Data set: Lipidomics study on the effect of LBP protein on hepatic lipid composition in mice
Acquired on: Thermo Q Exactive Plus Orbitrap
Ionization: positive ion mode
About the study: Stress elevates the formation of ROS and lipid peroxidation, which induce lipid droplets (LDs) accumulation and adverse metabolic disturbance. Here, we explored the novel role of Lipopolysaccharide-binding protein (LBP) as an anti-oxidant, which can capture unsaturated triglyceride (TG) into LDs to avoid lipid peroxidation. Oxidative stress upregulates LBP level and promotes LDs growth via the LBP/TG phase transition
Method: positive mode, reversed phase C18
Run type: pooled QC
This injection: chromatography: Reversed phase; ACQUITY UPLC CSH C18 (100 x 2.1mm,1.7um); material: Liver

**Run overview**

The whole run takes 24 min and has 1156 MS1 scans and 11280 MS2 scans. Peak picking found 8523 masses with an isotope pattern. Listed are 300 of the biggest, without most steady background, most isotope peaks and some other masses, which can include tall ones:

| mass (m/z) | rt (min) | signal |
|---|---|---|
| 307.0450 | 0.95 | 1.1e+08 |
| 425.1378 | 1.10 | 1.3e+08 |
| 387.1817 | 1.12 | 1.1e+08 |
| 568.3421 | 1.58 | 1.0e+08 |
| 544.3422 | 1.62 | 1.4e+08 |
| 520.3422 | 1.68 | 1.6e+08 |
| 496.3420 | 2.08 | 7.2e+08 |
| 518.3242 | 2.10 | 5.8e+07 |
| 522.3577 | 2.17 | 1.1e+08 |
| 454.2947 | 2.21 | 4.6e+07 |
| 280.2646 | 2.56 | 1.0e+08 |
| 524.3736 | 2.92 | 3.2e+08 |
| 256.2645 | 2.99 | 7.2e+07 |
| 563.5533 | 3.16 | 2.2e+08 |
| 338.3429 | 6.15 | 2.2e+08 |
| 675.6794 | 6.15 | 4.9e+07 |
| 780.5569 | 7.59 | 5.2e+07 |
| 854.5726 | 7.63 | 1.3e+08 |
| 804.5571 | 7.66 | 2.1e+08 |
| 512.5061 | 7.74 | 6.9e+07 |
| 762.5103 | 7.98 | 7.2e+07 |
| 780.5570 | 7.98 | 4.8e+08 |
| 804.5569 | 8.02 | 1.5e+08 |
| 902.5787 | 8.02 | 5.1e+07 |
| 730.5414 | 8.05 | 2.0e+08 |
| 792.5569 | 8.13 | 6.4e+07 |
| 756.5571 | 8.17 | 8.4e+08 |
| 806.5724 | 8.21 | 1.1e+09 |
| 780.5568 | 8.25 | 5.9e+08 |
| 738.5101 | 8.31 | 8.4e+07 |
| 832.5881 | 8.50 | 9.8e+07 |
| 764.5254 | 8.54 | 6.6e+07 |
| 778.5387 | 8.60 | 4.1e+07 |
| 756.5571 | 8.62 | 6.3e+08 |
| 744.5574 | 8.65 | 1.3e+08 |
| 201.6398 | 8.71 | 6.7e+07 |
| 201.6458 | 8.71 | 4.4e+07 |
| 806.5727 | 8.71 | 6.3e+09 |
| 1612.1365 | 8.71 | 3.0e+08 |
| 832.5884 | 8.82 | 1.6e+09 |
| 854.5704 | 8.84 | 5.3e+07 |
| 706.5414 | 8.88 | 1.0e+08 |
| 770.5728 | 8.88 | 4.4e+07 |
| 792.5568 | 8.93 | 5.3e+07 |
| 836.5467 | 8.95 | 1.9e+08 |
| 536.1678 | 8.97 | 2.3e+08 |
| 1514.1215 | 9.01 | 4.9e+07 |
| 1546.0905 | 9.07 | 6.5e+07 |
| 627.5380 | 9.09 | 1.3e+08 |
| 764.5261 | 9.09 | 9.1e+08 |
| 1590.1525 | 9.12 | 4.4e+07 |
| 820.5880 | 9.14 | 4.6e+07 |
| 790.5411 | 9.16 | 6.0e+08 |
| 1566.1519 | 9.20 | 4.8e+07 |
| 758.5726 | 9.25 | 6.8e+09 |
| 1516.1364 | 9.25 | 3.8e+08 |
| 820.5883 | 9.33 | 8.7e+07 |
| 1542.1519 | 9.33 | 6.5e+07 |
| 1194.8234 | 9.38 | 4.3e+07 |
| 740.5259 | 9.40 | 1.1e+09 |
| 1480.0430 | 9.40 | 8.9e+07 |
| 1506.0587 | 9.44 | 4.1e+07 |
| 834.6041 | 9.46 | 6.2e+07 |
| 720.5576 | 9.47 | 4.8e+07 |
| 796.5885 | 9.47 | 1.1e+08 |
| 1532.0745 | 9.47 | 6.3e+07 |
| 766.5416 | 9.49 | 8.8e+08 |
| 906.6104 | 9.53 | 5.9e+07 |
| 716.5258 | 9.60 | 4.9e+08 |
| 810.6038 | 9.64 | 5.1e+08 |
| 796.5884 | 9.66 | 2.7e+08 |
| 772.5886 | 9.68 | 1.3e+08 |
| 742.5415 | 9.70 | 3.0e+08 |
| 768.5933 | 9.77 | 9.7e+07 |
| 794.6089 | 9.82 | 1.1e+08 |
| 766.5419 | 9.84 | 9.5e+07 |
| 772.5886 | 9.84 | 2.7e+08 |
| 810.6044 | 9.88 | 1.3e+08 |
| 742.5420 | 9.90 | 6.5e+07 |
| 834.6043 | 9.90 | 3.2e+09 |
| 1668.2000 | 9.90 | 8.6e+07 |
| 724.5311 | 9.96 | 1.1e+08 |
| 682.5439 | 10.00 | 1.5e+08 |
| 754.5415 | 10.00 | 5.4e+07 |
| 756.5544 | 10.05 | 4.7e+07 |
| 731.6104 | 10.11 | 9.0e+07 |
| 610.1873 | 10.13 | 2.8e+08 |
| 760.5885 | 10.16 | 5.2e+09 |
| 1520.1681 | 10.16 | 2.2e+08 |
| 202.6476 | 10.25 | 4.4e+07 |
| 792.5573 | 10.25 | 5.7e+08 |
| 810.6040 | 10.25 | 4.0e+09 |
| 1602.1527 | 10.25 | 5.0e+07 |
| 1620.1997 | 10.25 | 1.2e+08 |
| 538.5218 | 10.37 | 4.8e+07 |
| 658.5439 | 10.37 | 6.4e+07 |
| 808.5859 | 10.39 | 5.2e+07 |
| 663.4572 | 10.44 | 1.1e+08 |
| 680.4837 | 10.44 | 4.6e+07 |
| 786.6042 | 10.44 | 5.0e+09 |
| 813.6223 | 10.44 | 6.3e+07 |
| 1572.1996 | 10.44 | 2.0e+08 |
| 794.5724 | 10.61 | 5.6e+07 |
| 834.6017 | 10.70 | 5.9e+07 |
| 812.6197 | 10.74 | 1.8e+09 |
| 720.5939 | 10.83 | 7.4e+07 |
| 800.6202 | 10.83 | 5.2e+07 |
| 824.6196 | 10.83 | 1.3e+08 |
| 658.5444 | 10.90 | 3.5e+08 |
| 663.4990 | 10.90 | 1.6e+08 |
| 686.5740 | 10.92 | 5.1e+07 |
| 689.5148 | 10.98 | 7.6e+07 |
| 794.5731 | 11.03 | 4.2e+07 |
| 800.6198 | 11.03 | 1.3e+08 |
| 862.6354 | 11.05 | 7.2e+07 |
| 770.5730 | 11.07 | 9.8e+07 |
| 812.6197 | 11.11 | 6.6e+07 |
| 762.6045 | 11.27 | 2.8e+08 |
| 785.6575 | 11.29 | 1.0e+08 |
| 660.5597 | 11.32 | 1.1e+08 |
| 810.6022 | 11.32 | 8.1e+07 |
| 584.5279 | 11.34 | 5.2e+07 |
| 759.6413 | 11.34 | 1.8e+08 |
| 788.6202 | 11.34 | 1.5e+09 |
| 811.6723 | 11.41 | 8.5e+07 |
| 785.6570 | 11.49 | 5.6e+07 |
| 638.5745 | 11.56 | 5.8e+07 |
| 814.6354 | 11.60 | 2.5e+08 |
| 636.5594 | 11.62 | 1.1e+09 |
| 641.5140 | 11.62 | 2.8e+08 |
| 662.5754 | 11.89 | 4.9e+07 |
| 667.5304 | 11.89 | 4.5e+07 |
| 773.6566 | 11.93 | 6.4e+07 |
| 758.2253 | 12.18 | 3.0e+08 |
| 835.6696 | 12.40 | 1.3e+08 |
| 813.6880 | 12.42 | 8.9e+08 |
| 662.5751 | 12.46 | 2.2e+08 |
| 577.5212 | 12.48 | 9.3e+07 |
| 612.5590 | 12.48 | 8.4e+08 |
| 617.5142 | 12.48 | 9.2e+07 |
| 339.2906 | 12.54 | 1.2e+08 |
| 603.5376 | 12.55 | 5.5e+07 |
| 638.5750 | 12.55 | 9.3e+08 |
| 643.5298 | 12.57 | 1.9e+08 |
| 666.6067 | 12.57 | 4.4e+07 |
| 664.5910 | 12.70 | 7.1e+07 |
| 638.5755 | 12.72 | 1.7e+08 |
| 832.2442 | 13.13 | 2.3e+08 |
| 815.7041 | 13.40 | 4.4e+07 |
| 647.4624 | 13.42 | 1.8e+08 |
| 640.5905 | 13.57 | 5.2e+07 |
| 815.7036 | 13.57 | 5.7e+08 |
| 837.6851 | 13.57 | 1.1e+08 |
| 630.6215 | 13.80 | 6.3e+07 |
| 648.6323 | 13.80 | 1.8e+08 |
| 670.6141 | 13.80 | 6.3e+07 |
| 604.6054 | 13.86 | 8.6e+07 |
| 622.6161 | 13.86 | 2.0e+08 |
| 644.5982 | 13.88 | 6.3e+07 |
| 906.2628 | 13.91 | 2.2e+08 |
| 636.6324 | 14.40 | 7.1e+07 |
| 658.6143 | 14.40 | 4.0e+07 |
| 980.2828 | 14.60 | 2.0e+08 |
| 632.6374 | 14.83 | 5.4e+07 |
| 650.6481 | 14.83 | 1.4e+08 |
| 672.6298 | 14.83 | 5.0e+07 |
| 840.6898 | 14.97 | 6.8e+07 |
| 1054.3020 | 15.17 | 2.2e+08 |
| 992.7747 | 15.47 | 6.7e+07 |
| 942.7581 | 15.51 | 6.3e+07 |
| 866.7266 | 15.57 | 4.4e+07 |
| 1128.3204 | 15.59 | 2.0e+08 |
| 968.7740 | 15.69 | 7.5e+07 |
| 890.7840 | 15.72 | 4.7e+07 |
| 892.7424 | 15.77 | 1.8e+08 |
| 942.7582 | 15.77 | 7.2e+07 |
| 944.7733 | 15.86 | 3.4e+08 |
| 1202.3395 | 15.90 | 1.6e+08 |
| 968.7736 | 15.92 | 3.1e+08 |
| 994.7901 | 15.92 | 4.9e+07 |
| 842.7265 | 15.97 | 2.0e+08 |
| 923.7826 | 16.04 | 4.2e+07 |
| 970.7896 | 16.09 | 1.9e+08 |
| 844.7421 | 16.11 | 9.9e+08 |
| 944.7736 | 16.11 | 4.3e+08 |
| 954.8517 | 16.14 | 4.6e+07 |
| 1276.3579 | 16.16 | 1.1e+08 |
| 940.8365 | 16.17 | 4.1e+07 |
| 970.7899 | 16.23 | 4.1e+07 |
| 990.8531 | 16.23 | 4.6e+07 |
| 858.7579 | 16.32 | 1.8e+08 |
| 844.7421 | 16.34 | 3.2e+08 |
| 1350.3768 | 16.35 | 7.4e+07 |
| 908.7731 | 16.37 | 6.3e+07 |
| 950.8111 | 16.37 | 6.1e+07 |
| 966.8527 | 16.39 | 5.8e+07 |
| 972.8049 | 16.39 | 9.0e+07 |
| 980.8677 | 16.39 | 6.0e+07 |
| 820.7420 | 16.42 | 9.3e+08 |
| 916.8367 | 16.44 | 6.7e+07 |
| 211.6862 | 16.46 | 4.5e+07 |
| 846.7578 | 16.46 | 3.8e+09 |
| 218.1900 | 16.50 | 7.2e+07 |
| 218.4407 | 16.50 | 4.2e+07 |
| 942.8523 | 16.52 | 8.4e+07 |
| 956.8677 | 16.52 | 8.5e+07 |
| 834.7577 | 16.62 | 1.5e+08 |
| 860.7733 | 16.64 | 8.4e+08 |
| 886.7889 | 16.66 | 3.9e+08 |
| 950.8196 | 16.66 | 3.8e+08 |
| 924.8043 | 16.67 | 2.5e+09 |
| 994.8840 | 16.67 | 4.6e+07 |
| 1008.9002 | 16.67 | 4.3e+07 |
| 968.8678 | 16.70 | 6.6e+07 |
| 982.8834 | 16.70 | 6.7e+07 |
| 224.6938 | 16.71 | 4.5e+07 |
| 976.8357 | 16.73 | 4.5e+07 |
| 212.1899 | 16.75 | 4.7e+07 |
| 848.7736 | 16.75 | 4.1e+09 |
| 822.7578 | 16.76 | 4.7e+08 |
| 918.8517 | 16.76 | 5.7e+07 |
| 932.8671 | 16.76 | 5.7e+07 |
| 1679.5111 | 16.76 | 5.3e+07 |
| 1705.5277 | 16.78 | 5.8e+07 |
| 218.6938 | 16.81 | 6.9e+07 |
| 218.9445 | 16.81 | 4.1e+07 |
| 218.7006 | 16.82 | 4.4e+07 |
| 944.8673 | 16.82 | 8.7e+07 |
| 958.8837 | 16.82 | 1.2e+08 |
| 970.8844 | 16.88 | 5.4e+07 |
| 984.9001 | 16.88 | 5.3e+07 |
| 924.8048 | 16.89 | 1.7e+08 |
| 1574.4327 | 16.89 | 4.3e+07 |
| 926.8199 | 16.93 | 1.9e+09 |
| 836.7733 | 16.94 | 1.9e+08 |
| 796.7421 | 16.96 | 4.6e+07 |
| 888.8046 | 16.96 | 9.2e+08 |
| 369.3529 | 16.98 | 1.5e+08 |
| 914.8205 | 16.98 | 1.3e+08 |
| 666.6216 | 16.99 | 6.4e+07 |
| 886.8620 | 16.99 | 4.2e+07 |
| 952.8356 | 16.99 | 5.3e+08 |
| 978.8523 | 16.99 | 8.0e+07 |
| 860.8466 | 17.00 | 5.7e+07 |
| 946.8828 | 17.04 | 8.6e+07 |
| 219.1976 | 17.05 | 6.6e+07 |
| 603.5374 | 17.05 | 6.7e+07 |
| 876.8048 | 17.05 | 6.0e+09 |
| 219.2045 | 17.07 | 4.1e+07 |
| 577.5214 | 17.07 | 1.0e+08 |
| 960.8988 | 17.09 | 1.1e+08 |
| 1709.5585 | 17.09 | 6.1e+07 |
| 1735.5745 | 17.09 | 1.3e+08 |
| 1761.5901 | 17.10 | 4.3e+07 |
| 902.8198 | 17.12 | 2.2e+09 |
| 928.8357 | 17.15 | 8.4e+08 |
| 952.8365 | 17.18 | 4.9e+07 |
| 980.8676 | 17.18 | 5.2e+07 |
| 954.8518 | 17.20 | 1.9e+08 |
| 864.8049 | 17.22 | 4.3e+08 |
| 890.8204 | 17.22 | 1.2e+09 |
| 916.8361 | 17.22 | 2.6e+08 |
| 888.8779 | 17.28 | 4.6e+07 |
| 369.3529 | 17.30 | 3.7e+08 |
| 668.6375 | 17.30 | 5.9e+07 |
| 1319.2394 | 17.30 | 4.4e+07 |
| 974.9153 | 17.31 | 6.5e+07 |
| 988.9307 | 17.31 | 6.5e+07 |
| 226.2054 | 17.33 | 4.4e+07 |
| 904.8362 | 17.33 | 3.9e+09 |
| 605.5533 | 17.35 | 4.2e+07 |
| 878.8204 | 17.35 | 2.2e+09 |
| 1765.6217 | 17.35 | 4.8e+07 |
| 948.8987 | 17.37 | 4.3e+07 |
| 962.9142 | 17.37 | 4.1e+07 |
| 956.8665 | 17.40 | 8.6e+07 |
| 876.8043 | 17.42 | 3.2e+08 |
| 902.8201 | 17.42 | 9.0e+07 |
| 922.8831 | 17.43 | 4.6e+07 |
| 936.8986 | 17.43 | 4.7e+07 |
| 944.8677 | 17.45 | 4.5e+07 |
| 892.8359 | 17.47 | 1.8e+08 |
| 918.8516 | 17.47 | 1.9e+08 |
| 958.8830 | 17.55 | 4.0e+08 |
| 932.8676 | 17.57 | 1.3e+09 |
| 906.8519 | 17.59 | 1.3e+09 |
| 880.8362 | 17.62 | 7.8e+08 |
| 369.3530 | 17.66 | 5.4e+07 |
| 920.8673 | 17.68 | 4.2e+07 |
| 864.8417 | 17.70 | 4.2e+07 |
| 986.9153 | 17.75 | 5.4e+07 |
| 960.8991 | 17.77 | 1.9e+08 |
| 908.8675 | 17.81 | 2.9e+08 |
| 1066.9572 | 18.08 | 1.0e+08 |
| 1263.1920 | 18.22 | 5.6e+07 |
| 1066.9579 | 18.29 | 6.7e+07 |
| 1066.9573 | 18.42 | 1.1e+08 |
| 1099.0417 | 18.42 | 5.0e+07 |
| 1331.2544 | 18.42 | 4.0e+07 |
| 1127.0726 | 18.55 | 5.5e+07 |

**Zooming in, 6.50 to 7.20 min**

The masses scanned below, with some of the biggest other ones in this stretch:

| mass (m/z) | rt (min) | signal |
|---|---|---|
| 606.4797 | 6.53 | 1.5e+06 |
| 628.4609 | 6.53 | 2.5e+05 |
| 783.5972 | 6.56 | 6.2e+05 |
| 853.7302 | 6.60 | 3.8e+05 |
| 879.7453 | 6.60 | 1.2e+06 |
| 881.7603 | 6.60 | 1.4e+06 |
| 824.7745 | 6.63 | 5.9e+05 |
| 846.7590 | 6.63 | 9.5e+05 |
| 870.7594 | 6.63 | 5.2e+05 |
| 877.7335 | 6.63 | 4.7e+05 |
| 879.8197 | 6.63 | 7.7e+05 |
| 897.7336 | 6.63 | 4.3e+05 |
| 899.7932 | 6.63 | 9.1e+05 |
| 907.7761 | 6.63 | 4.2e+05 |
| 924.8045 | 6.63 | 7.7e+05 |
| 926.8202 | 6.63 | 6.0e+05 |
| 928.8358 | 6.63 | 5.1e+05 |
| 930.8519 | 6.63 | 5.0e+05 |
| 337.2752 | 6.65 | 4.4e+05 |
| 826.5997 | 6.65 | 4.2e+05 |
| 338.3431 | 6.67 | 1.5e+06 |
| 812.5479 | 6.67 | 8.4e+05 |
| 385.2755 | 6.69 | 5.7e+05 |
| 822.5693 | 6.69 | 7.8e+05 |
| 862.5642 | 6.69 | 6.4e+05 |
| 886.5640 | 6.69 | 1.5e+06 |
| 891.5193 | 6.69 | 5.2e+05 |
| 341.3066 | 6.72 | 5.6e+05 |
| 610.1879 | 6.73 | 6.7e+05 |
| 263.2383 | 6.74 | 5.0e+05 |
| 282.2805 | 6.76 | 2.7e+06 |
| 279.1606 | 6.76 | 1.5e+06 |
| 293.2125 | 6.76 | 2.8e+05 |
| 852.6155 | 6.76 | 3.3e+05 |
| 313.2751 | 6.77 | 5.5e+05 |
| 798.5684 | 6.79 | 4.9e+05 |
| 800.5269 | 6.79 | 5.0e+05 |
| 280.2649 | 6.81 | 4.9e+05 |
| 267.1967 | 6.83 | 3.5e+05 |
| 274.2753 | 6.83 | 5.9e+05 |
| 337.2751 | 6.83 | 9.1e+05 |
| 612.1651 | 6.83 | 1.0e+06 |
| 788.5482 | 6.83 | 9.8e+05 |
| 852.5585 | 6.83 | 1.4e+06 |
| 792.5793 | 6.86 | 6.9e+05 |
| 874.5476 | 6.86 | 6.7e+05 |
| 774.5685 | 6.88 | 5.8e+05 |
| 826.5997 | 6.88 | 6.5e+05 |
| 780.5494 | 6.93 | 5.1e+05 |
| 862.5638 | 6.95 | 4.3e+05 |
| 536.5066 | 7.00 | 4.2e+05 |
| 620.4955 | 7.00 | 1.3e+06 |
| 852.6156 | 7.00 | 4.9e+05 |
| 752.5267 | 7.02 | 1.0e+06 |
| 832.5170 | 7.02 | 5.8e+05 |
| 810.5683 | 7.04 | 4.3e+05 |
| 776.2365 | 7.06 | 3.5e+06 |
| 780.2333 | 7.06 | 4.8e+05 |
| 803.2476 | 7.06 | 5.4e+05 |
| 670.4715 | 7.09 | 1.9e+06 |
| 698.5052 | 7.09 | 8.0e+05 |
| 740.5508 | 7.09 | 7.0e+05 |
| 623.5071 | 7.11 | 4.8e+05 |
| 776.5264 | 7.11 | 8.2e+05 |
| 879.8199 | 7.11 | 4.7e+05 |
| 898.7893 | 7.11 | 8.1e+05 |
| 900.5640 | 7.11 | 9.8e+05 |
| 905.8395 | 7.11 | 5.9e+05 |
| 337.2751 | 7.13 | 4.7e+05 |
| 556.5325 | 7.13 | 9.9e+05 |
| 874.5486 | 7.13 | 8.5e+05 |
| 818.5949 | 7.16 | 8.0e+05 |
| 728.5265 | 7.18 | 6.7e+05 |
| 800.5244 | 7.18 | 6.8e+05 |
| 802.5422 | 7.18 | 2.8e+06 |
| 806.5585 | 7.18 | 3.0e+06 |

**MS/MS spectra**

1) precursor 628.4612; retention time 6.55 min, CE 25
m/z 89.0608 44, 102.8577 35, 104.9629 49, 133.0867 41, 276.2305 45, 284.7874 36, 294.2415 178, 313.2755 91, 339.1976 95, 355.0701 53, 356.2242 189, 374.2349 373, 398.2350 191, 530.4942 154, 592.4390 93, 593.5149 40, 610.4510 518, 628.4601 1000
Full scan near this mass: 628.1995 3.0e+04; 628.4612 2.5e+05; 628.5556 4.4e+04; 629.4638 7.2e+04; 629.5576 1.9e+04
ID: Best ion formula, uncertain: C33H67NNaO6S+.

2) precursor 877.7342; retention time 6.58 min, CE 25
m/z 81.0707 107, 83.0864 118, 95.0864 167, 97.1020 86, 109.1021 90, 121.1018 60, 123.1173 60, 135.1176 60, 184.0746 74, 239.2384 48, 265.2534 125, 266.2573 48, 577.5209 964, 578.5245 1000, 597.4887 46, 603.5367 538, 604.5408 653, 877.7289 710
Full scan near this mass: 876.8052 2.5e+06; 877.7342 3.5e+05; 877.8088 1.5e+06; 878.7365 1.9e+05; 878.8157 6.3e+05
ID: By mass alone: 135.1176 C10H15+, 123.1173 C9H15+, 109.1021 C8H13+, 97.1020 C7H13+, 95.0864 C7H11+, 83.0864 C6H11+, 81.0707 C6H9+. The spectrum may be mixed.

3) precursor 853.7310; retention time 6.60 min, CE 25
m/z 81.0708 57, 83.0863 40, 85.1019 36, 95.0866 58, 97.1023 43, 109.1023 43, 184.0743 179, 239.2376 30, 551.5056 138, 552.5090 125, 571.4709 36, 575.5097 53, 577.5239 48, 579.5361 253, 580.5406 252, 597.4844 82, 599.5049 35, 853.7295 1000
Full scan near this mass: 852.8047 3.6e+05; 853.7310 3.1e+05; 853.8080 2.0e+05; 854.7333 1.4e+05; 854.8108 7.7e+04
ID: By mass alone: 109.1023 C8H13+, 97.1023 C7H13+, 95.0866 C7H11+, 85.1019 C6H13+, 83.0863 C6H11+, 81.0708 C6H9+.

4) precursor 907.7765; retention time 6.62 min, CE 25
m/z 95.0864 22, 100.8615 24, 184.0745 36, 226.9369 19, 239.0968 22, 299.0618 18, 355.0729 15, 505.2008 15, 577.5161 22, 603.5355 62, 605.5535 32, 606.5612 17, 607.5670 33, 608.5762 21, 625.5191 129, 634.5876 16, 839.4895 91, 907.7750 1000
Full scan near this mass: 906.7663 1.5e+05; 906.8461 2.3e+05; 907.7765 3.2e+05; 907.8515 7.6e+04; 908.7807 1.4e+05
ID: Best ion formula, uncertain: C57H104NaO6+.

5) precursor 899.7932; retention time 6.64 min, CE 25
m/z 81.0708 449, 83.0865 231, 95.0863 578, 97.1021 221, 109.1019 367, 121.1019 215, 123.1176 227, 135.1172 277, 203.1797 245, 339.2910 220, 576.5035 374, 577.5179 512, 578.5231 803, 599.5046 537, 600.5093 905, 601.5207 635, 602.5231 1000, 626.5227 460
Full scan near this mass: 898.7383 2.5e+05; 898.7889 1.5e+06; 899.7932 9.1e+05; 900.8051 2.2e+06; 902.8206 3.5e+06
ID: Composition C57H104NO6+; not identified further. The selected precursor is its M+1 isotope peak.

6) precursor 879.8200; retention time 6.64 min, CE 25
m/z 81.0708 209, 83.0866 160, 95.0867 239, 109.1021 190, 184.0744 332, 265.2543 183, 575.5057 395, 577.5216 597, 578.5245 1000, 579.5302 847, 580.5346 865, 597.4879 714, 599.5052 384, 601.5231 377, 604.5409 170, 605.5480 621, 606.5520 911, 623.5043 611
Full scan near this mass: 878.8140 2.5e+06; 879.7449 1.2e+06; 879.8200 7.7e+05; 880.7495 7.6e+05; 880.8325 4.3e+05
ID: By mass alone: 109.1021 C8H13+, 95.0867 C7H11+, 83.0866 C6H11+, 81.0708 C6H9+. The spectrum may be mixed.

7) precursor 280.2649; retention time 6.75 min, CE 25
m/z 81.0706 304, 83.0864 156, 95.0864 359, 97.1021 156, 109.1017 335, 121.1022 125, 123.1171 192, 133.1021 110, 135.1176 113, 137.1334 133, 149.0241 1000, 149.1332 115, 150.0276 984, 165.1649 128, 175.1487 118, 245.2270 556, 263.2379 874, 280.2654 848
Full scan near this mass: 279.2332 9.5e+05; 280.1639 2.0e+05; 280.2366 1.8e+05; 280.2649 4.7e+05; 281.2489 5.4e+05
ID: Composition C18H34NO+; not identified further. The spectrum may be mixed.

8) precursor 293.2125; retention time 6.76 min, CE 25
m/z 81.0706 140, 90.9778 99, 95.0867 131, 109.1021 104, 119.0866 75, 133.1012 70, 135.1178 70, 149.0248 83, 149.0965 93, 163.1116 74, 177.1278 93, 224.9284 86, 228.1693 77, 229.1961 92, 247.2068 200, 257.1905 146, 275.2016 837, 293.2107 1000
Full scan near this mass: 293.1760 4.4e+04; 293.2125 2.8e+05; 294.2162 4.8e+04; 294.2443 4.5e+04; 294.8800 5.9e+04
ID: Losses from the precursor: CH2O2 to 247.2068, CH2O2 + H2O to 229.1961. By mass alone: 135.1178 C10H15+, 119.0866 C9H11+, 109.1021 C8H13+, 95.0867 C7H11+, 81.0706 C6H9+.

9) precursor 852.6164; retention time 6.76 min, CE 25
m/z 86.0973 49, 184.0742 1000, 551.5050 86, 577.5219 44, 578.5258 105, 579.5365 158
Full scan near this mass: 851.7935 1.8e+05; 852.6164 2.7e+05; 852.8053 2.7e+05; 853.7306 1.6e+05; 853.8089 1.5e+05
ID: Probably PC 40:5;O, C48H86NO9P, as [M+H]+. The spectrum may be mixed.
Peak formulas, by exact mass:
  577.5219 C37H69O4+
  184.0742 C5H15NO4P+
  86.0973 C5H12N+

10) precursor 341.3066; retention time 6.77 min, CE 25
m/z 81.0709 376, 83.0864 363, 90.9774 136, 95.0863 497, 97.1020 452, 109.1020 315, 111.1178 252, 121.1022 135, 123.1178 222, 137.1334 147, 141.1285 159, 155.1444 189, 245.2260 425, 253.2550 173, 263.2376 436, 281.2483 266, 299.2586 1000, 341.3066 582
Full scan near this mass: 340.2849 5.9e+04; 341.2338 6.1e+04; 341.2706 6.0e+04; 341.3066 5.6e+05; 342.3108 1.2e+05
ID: Likely formula C21H40O3 ([M+H]+, ion C21H41O3+).
Peak formulas, by exact mass:
  341.3066 C21H41O3+ precursor
  253.2550 C17H33O+
  155.1444 C10H19O+
  141.1285 C9H17O+
  137.1334 C10H17+
  123.1178 C9H15+
  111.1178 C8H15+
  109.1020 C8H13+
  97.1020 C7H13+
  95.0863 C7H11+
  83.0864 C6H11+
  81.0709 C6H9+

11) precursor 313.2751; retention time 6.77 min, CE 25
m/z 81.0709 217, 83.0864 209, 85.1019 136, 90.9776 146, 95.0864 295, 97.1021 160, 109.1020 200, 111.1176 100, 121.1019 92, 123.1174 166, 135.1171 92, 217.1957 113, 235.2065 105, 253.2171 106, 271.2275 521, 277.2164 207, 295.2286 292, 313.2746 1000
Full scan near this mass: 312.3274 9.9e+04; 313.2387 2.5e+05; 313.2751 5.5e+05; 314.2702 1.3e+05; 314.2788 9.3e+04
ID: Composition C19H37O3+; not identified further. Possibly formed in the source.
Peak formulas, by exact mass:
  313.2746 C19H37O3+ precursor
  135.1171 C10H15+
  123.1174 C9H15+
  111.1176 C8H15+
  109.1020 C8H13+
  97.1021 C7H13+
  95.0864 C7H11+
  85.1019 C6H13+
  83.0864 C6H11+
  81.0709 C6H9+

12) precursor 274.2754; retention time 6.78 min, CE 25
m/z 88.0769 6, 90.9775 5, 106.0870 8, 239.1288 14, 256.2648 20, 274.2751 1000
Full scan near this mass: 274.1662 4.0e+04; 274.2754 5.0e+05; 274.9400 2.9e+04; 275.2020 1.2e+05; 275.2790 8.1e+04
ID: [M+H]+ of C16H35NO2; a weak lead is Lauryldiethanolamine, CCCCCCCCCCCCN(CCO)CCO or something close to it.
Peak formulas, by exact mass:
  274.2751 C16H36NO2+ precursor
  256.2648 C16H34NO+
  106.0870 C4H12NO2+
  88.0769 C4H10NO+

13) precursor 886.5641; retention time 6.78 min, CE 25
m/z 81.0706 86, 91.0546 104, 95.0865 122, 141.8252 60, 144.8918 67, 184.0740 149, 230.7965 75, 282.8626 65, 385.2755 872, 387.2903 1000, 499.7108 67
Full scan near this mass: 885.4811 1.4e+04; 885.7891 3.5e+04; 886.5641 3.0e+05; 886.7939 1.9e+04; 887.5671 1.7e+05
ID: Composition C50H81NO10P+; not identified further. Class: Glycerophospholipids. This scan alone may not settle the call.
Peak formulas, by exact mass:
  184.0740 C5H15NO4P+
  95.0865 C7H11+
  91.0546 C7H7+
  81.0706 C6H9+

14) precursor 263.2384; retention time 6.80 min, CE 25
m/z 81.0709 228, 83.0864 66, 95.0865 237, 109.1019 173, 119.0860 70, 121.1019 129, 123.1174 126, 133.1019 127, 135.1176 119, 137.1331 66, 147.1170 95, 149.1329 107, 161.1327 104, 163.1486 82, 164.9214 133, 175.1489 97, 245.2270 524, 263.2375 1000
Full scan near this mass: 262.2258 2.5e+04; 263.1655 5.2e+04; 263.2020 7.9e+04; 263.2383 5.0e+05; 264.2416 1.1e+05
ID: By mass alone: 137.1331 C10H17+, 135.1176 C10H15+, 133.1019 C10H13+, 123.1174 C9H15+, 119.0860 C9H11+, 109.1019 C8H13+, 95.0865 C7H11+, 83.0864 C6H11+, 81.0709 C6H9+.

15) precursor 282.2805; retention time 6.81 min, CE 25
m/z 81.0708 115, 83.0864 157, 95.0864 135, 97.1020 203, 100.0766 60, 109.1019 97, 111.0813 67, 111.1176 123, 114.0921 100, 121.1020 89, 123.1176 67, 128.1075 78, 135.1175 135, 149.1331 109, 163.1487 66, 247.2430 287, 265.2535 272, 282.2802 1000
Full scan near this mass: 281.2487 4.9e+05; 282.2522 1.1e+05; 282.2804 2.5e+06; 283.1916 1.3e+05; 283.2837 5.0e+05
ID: Composition C18H36NO+; not identified further. Class: Fatty Acyls.
Peak formulas, by exact mass:
  282.2802 C18H36NO+ precursor
  149.1331 C11H17+
  135.1175 C10H15+
  128.1075 C7H14NO+
  123.1176 C9H15+
  114.0921 C6H12NO+
  111.1176 C8H15+
  111.0813 C7H11O+
  109.1019 C8H13+
  100.0766 C5H10NO+
  97.1020 C7H13+
  95.0864 C7H11+
  83.0864 C6H11+
  81.0708 C6H9+

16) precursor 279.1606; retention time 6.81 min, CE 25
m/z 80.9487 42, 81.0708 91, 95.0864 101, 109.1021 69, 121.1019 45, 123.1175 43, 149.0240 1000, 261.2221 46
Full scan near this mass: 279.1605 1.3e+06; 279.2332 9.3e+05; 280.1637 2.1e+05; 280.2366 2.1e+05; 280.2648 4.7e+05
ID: Likely formula C16H22O4 ([M+H]+, ion C16H23O4+).
Peak formulas, by exact mass:
  149.0240 C8H5O3+
  123.1175 C9H15+
  109.1021 C8H13+
  95.0864 C7H11+
  81.0708 C6H9+

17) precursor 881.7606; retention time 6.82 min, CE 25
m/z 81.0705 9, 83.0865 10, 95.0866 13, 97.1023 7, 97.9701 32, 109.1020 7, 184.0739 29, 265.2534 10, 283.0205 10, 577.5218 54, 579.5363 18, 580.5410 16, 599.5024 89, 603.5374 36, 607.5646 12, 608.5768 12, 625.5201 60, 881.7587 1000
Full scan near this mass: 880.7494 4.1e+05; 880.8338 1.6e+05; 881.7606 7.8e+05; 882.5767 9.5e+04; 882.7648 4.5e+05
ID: By mass alone: 109.1020 C8H13+, 97.1023 C7H13+, 95.0866 C7H11+, 83.0865 C6H11+, 81.0705 C6H9+.

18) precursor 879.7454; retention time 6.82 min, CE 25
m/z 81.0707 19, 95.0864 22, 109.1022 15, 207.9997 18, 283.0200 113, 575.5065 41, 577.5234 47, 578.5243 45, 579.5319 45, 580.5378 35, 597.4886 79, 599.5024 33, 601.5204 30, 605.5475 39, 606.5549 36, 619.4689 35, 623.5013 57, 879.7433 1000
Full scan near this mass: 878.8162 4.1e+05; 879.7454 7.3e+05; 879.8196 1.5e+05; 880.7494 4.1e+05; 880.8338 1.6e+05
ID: Composition C55H100NaO6+; not identified further. This scan alone may not settle the call.

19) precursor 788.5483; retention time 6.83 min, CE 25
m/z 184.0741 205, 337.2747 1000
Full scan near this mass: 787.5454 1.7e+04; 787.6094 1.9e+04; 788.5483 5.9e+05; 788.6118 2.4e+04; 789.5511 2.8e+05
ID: Composition C42H79NO10P+; not identified further.

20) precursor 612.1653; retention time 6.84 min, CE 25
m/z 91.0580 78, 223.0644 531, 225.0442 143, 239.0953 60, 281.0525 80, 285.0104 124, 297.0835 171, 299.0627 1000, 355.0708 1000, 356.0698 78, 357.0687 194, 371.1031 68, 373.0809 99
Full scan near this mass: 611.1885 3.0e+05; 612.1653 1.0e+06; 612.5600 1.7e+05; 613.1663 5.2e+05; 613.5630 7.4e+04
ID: Likely siloxane background ion.

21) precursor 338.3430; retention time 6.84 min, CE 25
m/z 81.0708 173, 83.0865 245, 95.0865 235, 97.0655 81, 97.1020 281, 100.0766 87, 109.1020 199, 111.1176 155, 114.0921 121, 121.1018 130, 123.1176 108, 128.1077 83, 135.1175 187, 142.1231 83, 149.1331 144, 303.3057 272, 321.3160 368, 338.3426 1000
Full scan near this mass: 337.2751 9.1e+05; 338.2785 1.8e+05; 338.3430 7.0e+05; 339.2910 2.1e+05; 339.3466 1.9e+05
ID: Composition C22H44NO+; not identified further. Class: Fatty Acyls.
Peak formulas, by exact mass:
  338.3426 C22H44NO+ precursor
  149.1331 C11H17+
  142.1231 C8H16NO+
  135.1175 C10H15+
  128.1077 C7H14NO+
  123.1176 C9H15+
  114.0921 C6H12NO+
  111.1176 C8H15+
  109.1020 C8H13+
  100.0766 C5H10NO+
  97.1020 C7H13+
  97.0655 C6H9O+
  95.0865 C7H11+
  83.0865 C6H11+
  81.0708 C6H9+

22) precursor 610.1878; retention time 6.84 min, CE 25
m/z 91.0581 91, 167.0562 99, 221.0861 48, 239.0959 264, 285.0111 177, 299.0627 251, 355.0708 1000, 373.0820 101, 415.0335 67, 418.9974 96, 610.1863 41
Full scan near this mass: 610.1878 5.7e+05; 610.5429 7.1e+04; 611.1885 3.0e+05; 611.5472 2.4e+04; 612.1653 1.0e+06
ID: Likely siloxane background ion.

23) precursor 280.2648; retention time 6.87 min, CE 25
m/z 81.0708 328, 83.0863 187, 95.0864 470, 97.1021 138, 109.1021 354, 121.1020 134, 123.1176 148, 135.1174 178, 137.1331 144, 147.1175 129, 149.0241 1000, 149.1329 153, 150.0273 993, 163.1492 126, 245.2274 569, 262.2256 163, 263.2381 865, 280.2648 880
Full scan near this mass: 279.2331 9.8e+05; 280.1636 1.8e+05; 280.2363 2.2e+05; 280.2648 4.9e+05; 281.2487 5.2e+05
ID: Composition C18H34NO+; not identified further. Class: Fatty Acyls. The spectrum may be mixed.
Peak formulas, by exact mass:
  280.2648 C18H34NO+ precursor
  263.2381 C18H31O+
  245.2274 C18H29+
  163.1492 C12H19+
  149.1329 C11H17+
  147.1175 C11H15+
  137.1331 C10H17+
  135.1174 C10H15+
  123.1176 C9H15+
  109.1021 C8H13+
  97.1021 C7H13+
  95.0864 C7H11+
  83.0863 C6H11+
  81.0708 C6H9+

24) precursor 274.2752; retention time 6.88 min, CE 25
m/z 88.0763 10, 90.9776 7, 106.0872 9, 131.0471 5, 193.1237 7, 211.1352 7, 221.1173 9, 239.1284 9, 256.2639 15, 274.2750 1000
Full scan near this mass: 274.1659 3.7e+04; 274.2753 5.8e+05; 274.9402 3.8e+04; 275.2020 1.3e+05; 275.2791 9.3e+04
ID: Composition C16H36NO2+; not identified further.

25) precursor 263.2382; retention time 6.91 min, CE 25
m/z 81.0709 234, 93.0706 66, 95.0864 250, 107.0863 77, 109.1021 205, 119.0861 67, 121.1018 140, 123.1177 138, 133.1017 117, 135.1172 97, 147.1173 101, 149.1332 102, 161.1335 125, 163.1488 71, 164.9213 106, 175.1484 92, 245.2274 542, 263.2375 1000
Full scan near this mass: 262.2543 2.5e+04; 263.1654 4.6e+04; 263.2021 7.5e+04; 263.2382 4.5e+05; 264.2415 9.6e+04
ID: Losses from the precursor: H2O to 245.2274. Ranked ion formulas (unconfirmed): C18H31O+ 0.97. Under C18H31O+: assigned ions: 245.2274 C18H29+, 163.1488 C12H19+, 161.1335 C12H17+, 149.1332 C11H17+, 147.1173 C11H15+, 135.1172 C10H15+, 133.1017 C10H13+, 123.1177 C9H15+, 119.0861 C9H11+, 109.1021 C8H13+, 107.0863 C8H11+, 95.0864 C7H11+, 93.0706 C7H9+, 81.0709 C6H9+.

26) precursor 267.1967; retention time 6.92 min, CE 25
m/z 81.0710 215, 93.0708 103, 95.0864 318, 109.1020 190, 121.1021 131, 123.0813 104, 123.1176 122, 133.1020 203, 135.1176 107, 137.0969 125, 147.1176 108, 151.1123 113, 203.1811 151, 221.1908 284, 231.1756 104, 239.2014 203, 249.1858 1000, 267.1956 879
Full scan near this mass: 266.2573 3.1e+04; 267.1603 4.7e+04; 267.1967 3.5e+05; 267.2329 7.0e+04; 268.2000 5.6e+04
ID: Losses from the precursor: 2 H2O to 231.1756, CH2O2 to 221.1908, CH2O2 + H2O to 203.1811. By mass alone: 147.1176 C11H15+, 135.1176 C10H15+, 133.1020 C10H13+, 123.1176 C9H15+, 123.0813 C8H11O+, 109.1020 C8H13+, 95.0864 C7H11+, 93.0708 C7H9+, 81.0710 C6H9+.

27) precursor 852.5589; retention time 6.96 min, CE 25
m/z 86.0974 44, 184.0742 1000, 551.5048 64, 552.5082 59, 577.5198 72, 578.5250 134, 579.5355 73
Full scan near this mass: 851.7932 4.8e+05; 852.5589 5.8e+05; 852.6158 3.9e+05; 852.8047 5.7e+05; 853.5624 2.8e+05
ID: Tentatively the lipid PC 42:11 (C50H78NO8P, [M+H]+). The spectrum may be mixed.
Peak formulas, by exact mass:
  184.0742 C5H15NO4P+
  86.0974 C5H12N+

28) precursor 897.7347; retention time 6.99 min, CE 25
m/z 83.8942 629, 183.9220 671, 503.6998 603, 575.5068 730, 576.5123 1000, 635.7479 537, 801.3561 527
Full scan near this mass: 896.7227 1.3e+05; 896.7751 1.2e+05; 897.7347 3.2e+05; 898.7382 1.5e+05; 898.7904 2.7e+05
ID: Best ion formula, uncertain: C55H102KO6+. This ion alone may not settle the call.

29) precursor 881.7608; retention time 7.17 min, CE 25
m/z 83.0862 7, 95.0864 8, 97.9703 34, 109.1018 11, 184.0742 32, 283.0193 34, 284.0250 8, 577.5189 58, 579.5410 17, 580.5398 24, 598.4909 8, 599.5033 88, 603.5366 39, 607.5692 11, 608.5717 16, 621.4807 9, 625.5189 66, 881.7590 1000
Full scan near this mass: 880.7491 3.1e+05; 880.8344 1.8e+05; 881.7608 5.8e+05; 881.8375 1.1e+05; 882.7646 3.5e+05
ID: By mass alone: 109.1018 C8H13+, 95.0864 C7H11+, 83.0862 C6H11+.

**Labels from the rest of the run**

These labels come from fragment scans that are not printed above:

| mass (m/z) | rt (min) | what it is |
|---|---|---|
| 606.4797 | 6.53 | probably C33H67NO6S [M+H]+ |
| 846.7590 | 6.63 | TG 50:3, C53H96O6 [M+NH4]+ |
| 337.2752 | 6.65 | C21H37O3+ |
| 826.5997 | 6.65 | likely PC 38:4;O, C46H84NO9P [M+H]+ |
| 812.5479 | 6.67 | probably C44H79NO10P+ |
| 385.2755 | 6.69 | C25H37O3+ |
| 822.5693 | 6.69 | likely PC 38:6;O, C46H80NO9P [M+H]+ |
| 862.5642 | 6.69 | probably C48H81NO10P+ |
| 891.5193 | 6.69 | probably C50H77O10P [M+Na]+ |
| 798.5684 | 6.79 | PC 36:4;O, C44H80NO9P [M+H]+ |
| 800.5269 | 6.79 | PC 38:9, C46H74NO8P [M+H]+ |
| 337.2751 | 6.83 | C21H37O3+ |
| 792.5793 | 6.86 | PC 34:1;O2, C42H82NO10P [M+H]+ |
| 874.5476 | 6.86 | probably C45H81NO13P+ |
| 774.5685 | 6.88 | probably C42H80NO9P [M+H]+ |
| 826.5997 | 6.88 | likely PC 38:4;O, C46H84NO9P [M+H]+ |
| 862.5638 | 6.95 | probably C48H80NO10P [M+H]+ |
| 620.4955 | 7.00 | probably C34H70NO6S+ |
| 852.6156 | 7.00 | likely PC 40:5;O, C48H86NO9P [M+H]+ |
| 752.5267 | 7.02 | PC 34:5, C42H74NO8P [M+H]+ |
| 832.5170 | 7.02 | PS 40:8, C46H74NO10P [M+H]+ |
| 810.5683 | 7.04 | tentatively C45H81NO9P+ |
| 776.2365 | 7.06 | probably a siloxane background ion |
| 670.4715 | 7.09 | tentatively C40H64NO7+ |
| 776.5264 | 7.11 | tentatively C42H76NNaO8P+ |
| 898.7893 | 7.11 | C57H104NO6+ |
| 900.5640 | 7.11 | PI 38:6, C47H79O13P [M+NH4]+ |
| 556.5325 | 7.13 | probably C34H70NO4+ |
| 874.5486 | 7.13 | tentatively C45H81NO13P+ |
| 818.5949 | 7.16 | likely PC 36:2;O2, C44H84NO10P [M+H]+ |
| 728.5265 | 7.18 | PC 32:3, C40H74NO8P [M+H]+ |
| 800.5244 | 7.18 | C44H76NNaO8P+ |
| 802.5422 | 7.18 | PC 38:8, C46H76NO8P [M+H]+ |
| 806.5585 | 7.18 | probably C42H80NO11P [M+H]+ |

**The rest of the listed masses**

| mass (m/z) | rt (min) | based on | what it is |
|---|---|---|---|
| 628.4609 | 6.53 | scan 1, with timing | probably [M+Na]+ of the molecule that gives 606.4797 (C33H67NO6S) |
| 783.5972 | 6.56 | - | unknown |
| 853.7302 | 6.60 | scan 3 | unknown |
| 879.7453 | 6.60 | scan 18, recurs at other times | probably C55H100NaO6+ (perhaps background, or a peak's tail) |
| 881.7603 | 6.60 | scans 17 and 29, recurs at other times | unknown (perhaps background, or a peak's tail) |
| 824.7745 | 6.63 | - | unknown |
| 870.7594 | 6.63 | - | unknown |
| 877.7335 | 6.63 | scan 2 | unknown |
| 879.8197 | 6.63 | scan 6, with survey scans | probably an isotope peak of 876.8049 |
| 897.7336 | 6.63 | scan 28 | tentatively C55H102KO6+ |
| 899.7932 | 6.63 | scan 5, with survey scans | probably an isotope peak of 898.7894 |
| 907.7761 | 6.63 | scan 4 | tentatively C57H104NaO6+ |
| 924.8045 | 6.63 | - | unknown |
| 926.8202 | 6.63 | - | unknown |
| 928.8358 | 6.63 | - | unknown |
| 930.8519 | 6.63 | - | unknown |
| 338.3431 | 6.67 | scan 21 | C22H44NO+ |
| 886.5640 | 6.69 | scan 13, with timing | probably [M+NH4]+ of the molecule that gives 891.5193 (C50H77O10P) |
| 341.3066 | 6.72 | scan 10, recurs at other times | probably C21H40O3 [M+H]+ (perhaps background, or a peak's tail) |
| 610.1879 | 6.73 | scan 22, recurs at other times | probably a siloxane background ion (perhaps background, or a peak's tail) |
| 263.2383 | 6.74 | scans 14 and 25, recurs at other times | unknown (perhaps background, or a peak's tail) |
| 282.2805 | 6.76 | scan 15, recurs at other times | C18H36NO+ (perhaps background, or a peak's tail) |
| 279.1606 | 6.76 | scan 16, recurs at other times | probably C16H22O4 [M+H]+ (perhaps background, or a peak's tail) |
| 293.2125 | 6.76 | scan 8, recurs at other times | unknown (perhaps background, or a peak's tail) |
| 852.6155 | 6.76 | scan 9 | likely PC 40:5;O, C48H86NO9P [M+H]+ (the spectrum may be mixed) |
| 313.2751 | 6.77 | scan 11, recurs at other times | C19H37O3+ (perhaps background, or a peak's tail) |
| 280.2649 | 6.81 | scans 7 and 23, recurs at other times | probably C18H34NO+ (the spectrum may be mixed) (perhaps background, or a peak's tail) |
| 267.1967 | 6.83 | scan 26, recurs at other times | unknown (perhaps background, or a peak's tail) |
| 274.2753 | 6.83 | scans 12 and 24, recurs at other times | tentatively Lauryldiethanolamine or an isomer, C16H35NO2 [M+H]+, usually a lab contaminant (perhaps background, or a peak's tail) |
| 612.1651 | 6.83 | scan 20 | probably a siloxane background ion |
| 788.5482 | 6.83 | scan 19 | probably C42H79NO10P+ |
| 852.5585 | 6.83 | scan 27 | tentatively PC 42:11, C50H78NO8P [M+H]+ (the spectrum may be mixed) |
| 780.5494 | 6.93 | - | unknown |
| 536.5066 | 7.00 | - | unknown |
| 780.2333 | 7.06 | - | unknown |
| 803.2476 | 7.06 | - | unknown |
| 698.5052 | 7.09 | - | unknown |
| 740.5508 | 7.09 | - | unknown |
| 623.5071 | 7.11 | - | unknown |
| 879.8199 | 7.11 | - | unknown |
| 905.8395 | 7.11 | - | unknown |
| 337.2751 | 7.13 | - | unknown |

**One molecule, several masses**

- At 6.53 min, 2 masses probably come from one molecule, C33H67NO6S: 606.4797 [M+H]+ and 628.4609 [M+Na]+.
- At 6.69 min, 2 masses probably come from one molecule, C50H77O10P: 891.5193 [M+Na]+ and 886.5640 [M+NH4]+.